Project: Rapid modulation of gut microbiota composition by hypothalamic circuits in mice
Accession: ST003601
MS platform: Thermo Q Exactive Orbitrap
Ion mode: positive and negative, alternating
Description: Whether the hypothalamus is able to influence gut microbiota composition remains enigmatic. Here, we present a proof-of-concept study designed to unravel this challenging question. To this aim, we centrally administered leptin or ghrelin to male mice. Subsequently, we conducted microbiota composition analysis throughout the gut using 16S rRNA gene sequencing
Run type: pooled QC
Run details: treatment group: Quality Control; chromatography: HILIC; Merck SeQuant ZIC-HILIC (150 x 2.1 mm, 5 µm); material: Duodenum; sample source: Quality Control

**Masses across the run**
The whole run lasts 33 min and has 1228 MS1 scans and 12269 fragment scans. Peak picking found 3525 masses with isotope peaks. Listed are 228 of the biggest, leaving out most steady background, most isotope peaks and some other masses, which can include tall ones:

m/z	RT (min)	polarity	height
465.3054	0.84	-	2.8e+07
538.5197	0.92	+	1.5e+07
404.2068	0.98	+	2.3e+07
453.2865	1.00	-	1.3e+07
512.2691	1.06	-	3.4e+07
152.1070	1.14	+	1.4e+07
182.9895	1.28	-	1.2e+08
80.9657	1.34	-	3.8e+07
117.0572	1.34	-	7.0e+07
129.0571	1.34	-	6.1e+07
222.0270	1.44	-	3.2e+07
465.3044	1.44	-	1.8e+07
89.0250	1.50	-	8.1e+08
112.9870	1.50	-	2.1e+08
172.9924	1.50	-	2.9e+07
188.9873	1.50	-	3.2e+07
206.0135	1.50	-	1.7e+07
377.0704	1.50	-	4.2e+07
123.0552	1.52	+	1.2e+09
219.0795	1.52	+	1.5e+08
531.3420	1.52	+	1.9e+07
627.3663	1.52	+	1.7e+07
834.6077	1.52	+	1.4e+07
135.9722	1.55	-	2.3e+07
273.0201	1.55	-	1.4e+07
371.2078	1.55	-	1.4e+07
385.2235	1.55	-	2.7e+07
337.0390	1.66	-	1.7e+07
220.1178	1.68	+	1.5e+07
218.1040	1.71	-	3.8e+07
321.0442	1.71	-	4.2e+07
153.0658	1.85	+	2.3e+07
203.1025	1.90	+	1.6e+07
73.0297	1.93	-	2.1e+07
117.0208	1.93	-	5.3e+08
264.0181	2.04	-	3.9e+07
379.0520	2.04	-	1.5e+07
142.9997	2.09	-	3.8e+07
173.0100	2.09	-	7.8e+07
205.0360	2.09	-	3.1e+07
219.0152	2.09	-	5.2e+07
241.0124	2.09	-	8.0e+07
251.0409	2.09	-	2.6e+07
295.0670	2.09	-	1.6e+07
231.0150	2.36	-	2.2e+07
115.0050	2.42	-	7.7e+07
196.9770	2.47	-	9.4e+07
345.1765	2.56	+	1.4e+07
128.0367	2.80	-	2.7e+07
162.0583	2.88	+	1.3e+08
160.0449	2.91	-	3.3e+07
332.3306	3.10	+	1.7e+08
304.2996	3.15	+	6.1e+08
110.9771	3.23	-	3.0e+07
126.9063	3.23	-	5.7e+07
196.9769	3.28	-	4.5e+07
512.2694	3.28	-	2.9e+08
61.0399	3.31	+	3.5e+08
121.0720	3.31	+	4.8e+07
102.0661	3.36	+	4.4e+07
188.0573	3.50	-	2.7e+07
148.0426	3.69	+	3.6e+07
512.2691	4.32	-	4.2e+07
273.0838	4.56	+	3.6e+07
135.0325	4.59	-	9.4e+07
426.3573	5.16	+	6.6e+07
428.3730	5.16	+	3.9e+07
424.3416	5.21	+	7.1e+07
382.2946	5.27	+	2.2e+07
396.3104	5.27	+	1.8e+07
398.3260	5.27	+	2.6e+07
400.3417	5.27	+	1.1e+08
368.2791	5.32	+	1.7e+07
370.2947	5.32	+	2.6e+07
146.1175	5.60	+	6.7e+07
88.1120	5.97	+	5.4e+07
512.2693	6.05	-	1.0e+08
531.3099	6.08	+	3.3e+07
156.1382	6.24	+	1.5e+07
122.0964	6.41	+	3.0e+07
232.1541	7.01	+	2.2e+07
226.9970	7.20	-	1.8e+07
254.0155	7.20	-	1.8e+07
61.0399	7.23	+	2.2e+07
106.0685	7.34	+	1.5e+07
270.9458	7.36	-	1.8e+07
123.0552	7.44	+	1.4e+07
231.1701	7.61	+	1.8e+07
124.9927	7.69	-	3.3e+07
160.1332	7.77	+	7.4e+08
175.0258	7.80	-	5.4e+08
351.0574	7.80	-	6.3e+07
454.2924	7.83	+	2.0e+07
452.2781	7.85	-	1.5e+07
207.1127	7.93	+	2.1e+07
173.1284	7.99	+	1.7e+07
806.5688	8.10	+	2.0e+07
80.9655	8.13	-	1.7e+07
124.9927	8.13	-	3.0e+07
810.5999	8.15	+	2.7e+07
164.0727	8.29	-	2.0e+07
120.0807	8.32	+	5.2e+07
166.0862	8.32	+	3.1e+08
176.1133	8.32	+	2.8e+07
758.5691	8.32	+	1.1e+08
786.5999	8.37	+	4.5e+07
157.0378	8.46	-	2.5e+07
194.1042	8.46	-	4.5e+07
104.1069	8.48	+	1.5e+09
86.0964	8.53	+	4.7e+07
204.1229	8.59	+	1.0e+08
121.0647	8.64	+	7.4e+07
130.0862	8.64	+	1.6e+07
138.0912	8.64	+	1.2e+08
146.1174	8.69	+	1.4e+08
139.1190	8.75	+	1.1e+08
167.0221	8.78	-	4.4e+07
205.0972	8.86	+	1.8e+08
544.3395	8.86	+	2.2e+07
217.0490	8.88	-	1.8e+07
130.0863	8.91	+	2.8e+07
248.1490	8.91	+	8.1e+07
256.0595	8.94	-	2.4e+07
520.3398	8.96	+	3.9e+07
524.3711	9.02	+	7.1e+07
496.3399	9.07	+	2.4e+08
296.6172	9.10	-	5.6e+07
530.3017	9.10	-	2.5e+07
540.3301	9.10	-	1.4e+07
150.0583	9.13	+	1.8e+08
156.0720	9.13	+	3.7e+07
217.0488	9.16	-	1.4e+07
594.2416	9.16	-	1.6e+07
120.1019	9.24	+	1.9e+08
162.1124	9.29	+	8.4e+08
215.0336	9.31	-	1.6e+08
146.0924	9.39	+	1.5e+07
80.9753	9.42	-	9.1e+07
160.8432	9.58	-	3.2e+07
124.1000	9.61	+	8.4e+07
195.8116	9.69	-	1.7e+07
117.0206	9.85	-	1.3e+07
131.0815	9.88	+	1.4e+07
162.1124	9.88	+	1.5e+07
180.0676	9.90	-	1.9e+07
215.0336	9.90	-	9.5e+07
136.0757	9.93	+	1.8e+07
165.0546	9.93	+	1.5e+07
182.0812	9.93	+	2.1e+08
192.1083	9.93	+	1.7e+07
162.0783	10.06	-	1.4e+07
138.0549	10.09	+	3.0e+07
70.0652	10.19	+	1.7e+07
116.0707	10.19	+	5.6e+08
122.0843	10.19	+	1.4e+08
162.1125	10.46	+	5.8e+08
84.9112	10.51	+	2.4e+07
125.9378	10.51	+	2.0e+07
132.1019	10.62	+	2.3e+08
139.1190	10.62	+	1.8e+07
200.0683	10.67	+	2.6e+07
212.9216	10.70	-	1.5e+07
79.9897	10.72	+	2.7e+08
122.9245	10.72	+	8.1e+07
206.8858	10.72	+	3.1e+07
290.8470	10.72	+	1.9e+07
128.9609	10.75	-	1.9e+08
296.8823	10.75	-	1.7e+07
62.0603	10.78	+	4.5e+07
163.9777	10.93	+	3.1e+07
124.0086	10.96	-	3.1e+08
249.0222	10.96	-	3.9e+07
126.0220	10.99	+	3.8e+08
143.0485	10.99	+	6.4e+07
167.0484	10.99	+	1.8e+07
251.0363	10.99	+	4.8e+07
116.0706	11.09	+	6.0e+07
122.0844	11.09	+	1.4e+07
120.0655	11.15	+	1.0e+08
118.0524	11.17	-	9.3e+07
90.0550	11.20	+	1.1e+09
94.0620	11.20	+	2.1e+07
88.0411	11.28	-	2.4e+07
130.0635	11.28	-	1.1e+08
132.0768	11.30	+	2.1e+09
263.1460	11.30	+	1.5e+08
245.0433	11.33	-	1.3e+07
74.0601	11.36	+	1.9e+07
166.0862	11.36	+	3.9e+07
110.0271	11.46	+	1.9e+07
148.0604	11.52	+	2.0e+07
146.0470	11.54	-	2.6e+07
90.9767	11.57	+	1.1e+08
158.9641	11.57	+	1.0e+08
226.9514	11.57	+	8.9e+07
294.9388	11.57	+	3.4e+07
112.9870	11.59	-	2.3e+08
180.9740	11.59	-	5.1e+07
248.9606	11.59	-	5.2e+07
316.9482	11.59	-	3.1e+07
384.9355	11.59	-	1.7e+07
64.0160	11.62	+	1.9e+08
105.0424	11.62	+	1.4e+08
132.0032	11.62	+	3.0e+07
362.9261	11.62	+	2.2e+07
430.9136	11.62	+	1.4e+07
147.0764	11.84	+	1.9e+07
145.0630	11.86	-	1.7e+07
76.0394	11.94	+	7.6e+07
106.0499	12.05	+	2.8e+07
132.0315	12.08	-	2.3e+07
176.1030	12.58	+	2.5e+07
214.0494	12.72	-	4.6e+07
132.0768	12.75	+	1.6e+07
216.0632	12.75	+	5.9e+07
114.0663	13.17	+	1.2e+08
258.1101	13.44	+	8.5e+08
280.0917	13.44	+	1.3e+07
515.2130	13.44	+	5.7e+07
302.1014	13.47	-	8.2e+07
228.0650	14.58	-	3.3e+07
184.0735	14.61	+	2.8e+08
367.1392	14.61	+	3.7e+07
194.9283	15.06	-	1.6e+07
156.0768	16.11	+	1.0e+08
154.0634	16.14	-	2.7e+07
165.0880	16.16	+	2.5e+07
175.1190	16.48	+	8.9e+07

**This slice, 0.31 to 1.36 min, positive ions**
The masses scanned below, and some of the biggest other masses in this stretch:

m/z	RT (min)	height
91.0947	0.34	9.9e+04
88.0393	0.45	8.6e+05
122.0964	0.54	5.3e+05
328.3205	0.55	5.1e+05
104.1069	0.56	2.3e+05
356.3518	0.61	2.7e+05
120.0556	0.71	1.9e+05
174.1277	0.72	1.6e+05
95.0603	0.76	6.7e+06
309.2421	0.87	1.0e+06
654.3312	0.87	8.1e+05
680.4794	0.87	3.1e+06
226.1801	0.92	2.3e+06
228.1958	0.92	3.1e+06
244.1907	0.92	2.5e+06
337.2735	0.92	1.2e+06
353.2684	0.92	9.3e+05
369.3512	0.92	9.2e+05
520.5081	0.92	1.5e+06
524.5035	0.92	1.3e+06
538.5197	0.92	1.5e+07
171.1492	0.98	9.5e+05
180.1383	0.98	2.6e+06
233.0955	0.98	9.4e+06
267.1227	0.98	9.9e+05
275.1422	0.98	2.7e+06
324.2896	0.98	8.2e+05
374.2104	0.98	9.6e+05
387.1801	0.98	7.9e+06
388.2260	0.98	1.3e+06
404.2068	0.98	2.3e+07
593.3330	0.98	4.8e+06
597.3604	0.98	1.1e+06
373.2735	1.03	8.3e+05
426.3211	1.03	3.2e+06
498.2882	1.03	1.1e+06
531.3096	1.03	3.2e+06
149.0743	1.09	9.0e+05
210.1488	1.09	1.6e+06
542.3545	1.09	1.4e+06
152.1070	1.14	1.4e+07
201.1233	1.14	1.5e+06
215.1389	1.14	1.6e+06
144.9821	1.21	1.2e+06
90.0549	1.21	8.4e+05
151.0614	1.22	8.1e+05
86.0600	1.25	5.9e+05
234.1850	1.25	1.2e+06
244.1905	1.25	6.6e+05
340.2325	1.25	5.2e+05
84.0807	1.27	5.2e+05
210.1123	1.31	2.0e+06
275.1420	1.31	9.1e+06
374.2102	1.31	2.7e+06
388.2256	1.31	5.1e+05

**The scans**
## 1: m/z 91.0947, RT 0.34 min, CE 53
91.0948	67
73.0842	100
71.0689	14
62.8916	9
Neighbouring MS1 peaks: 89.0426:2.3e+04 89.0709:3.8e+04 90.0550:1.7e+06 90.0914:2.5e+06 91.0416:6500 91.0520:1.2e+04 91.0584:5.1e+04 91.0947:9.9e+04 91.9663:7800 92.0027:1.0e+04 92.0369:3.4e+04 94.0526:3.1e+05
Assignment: Tentative composition C4H12NO+. What was isolated is the M+1 isotope of that ion.

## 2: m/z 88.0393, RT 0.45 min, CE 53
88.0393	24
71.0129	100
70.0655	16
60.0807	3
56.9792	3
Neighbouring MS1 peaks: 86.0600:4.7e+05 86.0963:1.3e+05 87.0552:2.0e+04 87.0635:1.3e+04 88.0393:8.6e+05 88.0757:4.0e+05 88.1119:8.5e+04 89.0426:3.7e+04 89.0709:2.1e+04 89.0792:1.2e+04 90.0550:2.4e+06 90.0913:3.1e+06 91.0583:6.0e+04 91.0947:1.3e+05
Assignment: Composition C3H6NO2+; not identified further.
Peaks:
m/z 71.0129 C3H3O2+
m/z 88.0393 C3H6NO2+ precursor

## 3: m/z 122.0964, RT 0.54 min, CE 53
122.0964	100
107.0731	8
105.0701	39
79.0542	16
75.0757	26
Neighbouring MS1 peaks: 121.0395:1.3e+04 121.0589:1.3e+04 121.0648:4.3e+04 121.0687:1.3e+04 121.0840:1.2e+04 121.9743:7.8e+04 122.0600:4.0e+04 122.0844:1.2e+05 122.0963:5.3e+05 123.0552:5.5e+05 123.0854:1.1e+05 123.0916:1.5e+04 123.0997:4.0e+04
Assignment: Composition C8H12N+; not identified further.
Peaks:
m/z 79.0542 C6H7+
m/z 105.0701 C8H9+
m/z 122.0964 C8H12N+ precursor

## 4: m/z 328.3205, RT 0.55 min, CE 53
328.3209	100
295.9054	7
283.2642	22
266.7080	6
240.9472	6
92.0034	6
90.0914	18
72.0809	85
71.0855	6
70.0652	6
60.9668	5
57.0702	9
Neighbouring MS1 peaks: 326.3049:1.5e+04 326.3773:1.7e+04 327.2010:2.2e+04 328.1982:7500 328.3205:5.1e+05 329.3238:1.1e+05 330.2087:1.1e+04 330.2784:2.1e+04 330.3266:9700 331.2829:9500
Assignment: Ion C20H42NO2+, likely [M+H]+ of C20H41NO2; structure open. Class: Fatty Acyls.
Peaks:
m/z 57.0702 C4H9+
m/z 70.0652 C4H8N+
m/z 71.0855 C5H11+
m/z 72.0809 C4H10N+
m/z 90.0914 C4H12NO+
m/z 283.2642 C18H35O2+
m/z 328.3209 C20H42NO2+ precursor
Chance of each structure for C20H41NO2 [M+H]+:
2-(dimethylamino)ethyl hexadecanoate, CCCCCCCCCCCCCCCC(=O)OCCN(C)C 0.16
1-(dimethylamino)ethyl hexadecanoate, CCCCCCCCCCCCCCCC(=O)OC(C)N(C)C 0.09
none of these 0.75

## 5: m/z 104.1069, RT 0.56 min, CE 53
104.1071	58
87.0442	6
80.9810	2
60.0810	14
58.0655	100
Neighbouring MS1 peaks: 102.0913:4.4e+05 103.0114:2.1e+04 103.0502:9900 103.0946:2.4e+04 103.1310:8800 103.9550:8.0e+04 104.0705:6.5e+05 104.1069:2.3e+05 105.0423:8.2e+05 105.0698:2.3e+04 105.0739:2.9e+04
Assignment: Composition C5H14NO+; not identified further.
Peaks:
m/z 58.0655 C3H8N+
m/z 60.0810 C3H10N+
m/z 104.1071 C5H14NO+ precursor

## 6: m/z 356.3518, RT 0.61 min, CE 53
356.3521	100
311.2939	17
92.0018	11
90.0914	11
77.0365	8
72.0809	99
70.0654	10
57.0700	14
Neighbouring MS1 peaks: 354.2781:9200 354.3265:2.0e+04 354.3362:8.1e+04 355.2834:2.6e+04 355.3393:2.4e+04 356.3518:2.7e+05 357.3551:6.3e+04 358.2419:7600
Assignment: Ion C22H46NO2+, likely [M+H]+ of C22H45NO2; structure open. Class: Fatty Acyls.
Peaks:
m/z 57.0700 C4H9+
m/z 70.0654 C4H8N+
m/z 72.0809 C4H10N+
m/z 90.0914 C4H12NO+
m/z 311.2939 C20H39O2+
m/z 356.3521 C22H46NO2+ precursor
Chance of each structure for C22H45NO2 [M+H]+:
2-(dimethylamino)ethyl octadecanoate, CCCCCCCCCCCCCCCCCC(=O)OCCN(C)C 0.28
1-(dimethylamino)ethyl octadecanoate, CCCCCCCCCCCCCCCCCC(=O)OC(C)N(C)C 0.04
none of these 0.68

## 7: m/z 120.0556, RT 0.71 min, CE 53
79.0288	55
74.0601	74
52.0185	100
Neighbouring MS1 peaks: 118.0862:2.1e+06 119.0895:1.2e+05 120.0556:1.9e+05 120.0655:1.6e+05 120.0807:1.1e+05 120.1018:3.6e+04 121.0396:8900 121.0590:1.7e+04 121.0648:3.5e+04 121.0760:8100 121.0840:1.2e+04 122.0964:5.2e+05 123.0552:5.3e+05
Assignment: Composition C6H6N3+; not identified further.
Peaks:
m/z 52.0185 C3H2N+
m/z 79.0288 C4H3N2+

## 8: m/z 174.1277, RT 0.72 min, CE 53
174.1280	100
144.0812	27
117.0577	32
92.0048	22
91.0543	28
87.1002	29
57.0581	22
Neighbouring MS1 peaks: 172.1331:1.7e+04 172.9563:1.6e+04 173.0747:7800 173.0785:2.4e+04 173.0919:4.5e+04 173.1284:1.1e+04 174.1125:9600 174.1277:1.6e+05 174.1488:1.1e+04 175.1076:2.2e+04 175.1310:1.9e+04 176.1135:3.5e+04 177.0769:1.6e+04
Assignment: Composition C12H16N+; not identified further.
Peaks:
m/z 91.0543 C7H7+
m/z 117.0577 C8H7N+•
m/z 144.0812 C10H10N+
m/z 174.1280 C12H16N+ precursor

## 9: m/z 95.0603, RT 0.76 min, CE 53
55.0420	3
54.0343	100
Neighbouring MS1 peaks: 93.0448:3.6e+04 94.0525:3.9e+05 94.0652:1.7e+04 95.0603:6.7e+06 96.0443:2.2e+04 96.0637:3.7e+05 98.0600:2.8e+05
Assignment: Composition C5H7N2+; not identified further.
Peaks:
m/z 54.0343 C3H4N+

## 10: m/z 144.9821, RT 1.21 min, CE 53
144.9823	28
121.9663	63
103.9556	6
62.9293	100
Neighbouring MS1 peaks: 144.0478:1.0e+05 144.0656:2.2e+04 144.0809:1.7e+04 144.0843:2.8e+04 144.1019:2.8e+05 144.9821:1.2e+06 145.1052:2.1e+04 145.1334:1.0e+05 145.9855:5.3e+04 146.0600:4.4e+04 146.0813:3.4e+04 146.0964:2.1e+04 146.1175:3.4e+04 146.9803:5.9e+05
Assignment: Reads as inorganic or metal-containing ion.

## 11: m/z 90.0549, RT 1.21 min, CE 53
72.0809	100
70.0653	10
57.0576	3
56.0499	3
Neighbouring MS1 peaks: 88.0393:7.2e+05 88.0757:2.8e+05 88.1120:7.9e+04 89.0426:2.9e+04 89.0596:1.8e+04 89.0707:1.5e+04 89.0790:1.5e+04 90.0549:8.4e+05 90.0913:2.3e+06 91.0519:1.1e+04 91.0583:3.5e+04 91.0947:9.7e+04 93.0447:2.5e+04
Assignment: Composition C3H8NO2+; not identified further. Some main peaks are unassigned, so the spectrum may be mixed. The spectrum may be mixed.

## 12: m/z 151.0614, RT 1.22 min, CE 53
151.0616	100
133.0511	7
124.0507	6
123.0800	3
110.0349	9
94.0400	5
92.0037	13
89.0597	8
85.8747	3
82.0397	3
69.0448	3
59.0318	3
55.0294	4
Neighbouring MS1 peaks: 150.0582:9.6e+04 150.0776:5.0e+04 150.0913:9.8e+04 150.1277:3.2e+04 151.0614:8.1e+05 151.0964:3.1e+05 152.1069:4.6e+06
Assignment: Composition C6H7N4O+; not identified further. Class: Imidazopyrimidines.
Peaks:
m/z 55.0294 C2H3N2+
m/z 69.0448 C3H5N2+
m/z 82.0397 C3H4N3+
m/z 94.0400 C4H4N3+
m/z 110.0349 C4H4N3O+
m/z 124.0507 C5H6N3O+
m/z 133.0511 C6H5N4+
m/z 151.0616 C6H7N4O+ precursor

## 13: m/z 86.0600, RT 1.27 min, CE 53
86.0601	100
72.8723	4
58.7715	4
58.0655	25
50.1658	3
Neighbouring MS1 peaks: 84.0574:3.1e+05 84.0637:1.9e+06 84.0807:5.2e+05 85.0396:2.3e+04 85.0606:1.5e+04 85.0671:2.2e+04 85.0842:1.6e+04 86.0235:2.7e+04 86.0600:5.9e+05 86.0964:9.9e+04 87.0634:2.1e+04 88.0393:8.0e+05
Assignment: Composition C4H8NO+; not identified further. A better scan would help confirm this.
Peaks:
m/z 58.0655 C3H8N+
m/z 86.0601 C4H8NO+ precursor

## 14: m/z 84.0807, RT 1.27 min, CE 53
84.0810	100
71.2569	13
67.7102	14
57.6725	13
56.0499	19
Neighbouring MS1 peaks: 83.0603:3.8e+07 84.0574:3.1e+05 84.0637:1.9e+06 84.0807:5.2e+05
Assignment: Composition C5H10N+; not identified further. A better scan would help confirm this. The spectrum may be mixed.

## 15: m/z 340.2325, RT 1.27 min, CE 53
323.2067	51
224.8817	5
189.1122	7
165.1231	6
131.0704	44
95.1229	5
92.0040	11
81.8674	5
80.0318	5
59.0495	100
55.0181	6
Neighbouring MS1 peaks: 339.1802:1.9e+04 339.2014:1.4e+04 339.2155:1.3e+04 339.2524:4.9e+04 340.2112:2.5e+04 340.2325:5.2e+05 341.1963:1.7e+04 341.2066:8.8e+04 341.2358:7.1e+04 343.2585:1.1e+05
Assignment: Ion C15H34NO7+, likely [M+NH4]+ of C15H30O7; structure open. Class: Organooxygen compounds. A better scan would help confirm this.
Peaks:
m/z 55.0181 C3H3O+
m/z 59.0495 C3H7O+
m/z 131.0704 C6H11O3+
m/z 323.2067 C15H31O7+
Chance of each structure for C15H30O7 [M+NH4]+:
CC(O)COC(C)COC(C)COC(C)COC(C)C(=O)O (in silico) 0.15
none of these 0.85

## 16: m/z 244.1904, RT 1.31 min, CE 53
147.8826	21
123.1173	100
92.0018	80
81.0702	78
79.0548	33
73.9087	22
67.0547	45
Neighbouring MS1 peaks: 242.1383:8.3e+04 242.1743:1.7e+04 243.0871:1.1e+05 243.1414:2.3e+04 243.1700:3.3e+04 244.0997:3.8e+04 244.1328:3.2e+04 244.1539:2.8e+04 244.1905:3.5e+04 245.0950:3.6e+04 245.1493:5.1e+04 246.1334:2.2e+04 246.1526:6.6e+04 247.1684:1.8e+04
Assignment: Tentative composition C13H26NO3+. The spectrum may be mixed.
Peaks:
m/z 67.0547 C5H7+
m/z 79.0548 C6H7+
m/z 81.0702 C6H9+
m/z 123.1173 C9H15+

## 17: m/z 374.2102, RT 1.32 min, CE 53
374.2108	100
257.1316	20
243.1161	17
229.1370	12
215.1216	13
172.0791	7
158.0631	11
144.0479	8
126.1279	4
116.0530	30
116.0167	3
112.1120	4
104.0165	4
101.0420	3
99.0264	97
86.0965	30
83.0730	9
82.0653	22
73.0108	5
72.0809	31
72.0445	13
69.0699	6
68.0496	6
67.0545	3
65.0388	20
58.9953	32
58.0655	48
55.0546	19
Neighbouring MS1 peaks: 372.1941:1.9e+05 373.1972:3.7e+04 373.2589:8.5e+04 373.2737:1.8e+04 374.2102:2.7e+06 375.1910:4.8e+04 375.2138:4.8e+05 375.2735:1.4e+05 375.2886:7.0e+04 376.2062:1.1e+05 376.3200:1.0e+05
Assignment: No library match. Candidate ion formulas, none certain: C17H32N3O4S+, score 0.81. If right, neutral C17H31N3O4S, [M+H]+. Under C17H32N3O4S+: fragments: 257.1316 C12H21N2O2S+, 243.1161 C11H19N2O2S+, 229.1370 C11H21N2OS+, 215.1216 C10H19N2OS+, 172.0791 C8H14NOS+, 158.0631 C7H12NOS+, 144.0479 C6H10NOS+, 126.1279 C8H16N+, 116.0530 C5H10NS+, 112.1120 C7H14N+, 99.0264 C5H7S+, 86.0965 C5H12N+, 82.0653 C5H8N+, 73.0108 C3H5S+, 72.0809 C4H10N+, 72.0445 C3H6NO+, 69.0699 C5H9+, 68.0496 C4H6N+, 65.0388 C5H5+, 58.9953 C2H3S+, 58.0655 C3H8N+, 55.0546 C4H7+.

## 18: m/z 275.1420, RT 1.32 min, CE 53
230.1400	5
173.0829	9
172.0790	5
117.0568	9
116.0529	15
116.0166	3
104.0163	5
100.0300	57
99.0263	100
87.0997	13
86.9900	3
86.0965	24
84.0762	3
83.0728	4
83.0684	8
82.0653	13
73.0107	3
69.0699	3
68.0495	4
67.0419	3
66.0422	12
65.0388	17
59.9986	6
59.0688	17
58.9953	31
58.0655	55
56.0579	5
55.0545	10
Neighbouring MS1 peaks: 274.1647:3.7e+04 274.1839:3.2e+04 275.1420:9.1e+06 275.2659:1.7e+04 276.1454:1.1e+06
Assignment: Ion C12H23N2O3S+, likely [M+H]+ of C12H22N2O3S; structure open. Class: Carboxylic acids and derivatives.
Peaks:
m/z 55.0545 C4H7+
m/z 58.0655 C3H8N+
m/z 58.9953 C2H3S+
m/z 65.0388 C5H5+
m/z 68.0495 C4H6N+
m/z 82.0653 C5H8N+
m/z 86.0965 C5H12N+
m/z 99.0263 C5H7S+
m/z 104.0163 C3H6NOS+
m/z 116.0529 C5H10NS+
m/z 172.0790 C8H14NOS+
Chance of each structure for C12H22N2O3S [M+H]+:
CCC(C)C(NC(=O)C1CSC(C)(C)N1)C(=O)O (in silico) 0.12
CC(C)CC(NC(=O)C1CSC(C)(C)N1)C(=O)O (in silico) 0.06
none of these 0.82

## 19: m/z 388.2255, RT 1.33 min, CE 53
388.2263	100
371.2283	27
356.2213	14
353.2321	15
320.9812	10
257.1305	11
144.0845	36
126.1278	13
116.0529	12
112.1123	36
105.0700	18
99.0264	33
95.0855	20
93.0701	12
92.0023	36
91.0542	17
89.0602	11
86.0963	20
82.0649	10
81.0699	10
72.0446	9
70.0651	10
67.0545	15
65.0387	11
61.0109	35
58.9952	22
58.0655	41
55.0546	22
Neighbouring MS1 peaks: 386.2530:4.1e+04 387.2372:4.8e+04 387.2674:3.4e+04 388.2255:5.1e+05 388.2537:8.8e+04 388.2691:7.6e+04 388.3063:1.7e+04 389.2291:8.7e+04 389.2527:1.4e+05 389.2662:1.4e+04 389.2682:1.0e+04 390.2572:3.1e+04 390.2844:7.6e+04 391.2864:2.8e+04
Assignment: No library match. No formula scored well. By mass alone: 126.1278 C8H16N+, 112.1123 C7H14N+, 105.0700 C8H9+, 95.0855 C7H11+, 93.0701 C7H9+, 91.0542 C7H7+, 89.0602 C4H9O2+, 86.0963 C5H12N+, 82.0649 C5H8N+, 81.0699 C6H9+, 72.0446 C3H6NO+, 70.0651 C4H8N+, 67.0545 C5H7+, 65.0387 C5H5+, 58.0655 C3H8N+, 55.0546 C4H7+. Commonly read as 91.0542 (benzyl or tropylium), 89.0602 (polyethylene glycol unit), 86.0963 (leucine or isoleucine immonium), though other structures fit.

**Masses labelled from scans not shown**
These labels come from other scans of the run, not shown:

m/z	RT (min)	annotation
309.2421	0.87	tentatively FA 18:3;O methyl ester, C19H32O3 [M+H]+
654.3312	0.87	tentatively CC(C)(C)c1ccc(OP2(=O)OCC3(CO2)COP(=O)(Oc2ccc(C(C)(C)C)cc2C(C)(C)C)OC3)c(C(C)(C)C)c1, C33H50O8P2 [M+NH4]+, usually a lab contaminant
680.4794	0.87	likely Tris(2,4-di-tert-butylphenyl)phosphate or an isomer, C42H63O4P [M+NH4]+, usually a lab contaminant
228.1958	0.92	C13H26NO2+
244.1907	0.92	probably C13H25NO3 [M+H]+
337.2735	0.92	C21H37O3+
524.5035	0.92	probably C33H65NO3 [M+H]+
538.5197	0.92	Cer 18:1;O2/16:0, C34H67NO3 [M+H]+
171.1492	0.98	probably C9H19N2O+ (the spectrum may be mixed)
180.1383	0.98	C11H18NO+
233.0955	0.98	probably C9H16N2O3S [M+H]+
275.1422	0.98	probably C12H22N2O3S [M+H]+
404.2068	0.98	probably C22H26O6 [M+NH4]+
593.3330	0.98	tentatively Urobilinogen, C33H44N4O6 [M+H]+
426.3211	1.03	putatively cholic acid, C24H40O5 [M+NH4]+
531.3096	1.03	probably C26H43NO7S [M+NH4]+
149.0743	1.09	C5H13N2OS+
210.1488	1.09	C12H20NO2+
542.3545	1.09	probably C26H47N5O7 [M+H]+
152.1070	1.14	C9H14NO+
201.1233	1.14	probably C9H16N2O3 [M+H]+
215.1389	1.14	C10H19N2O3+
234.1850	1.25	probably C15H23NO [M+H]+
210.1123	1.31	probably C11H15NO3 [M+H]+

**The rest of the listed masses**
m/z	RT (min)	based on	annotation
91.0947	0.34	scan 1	perhaps an isotope peak of C4H12NO+
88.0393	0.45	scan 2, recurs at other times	C3H6NO2+ (perhaps background, or a peak's tail)
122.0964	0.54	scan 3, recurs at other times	C8H12N+ (perhaps background, or a peak's tail)
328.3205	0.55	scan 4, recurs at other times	probably C20H41NO2 [M+H]+ (perhaps background, or a peak's tail)
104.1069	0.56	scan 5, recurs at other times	C5H14NO+ (perhaps background, or a peak's tail)
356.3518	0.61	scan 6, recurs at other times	probably C22H45NO2 [M+H]+ (perhaps background, or a peak's tail)
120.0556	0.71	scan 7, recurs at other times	C6H6N3+ (perhaps background, or a peak's tail)
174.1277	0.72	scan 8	C12H16N+
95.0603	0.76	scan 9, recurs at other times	C5H7N2+ (perhaps background, or a peak's tail)
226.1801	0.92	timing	probably [M+H-H2O]+ of the molecule that gives 244.1907 (C13H25NO3)
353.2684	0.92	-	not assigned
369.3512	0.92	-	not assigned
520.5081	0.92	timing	probably [M+H-H2O]+ of the molecule that gives 538.5197 (Cer 18:1;O2/16:0)
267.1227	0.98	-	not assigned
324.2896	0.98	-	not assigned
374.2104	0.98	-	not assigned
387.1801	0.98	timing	probably [M+H]+ of the molecule that gives 404.2068 (C22H26O6)
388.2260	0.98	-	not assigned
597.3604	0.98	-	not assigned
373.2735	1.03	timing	probably [M+H-2H2O]+ of the molecule that gives 426.3211 (putatively cholic acid)
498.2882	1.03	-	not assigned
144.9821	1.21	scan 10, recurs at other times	probably an inorganic or metal-containing ion (perhaps background, or a peak's tail)
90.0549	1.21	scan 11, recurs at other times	probably C3H8NO2+ (the spectrum may be mixed) (perhaps background, or a peak's tail)
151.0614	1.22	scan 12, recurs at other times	C6H7N4O+ (perhaps background, or a peak's tail)
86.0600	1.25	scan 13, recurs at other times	probably C4H8NO+ (perhaps background, or a peak's tail)
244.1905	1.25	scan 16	tentatively C13H26NO3+ (the spectrum may be mixed)
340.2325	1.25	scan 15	probably C15H30O7 [M+NH4]+
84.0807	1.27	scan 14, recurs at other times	probably C5H10N+ (the spectrum may be mixed) (perhaps background, or a peak's tail)
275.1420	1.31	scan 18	probably C12H22N2O3S [M+H]+
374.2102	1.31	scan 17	not assigned
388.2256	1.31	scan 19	not assigned

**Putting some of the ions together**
- At 0.92 min, 2 masses probably come from one molecule, Cer 18:1;O2/16:0 (C34H67NO3): 538.5197 [M+H]+ and 520.5081 [M+H-H2O]+.
- At 0.92 min, 2 masses probably come from one molecule, C13H25NO3: 244.1907 [M+H]+ and 226.1801 [M+H-H2O]+.
- At 0.98 min, 2 masses probably come from one molecule, C22H26O6: 404.2068 [M+NH4]+ and 387.1801 [M+H]+.
- At 1.03 min, 2 masses probably come from one molecule, putatively cholic acid (C24H40O5): 426.3211 [M+NH4]+ and 373.2735 [M+H-2H2O]+.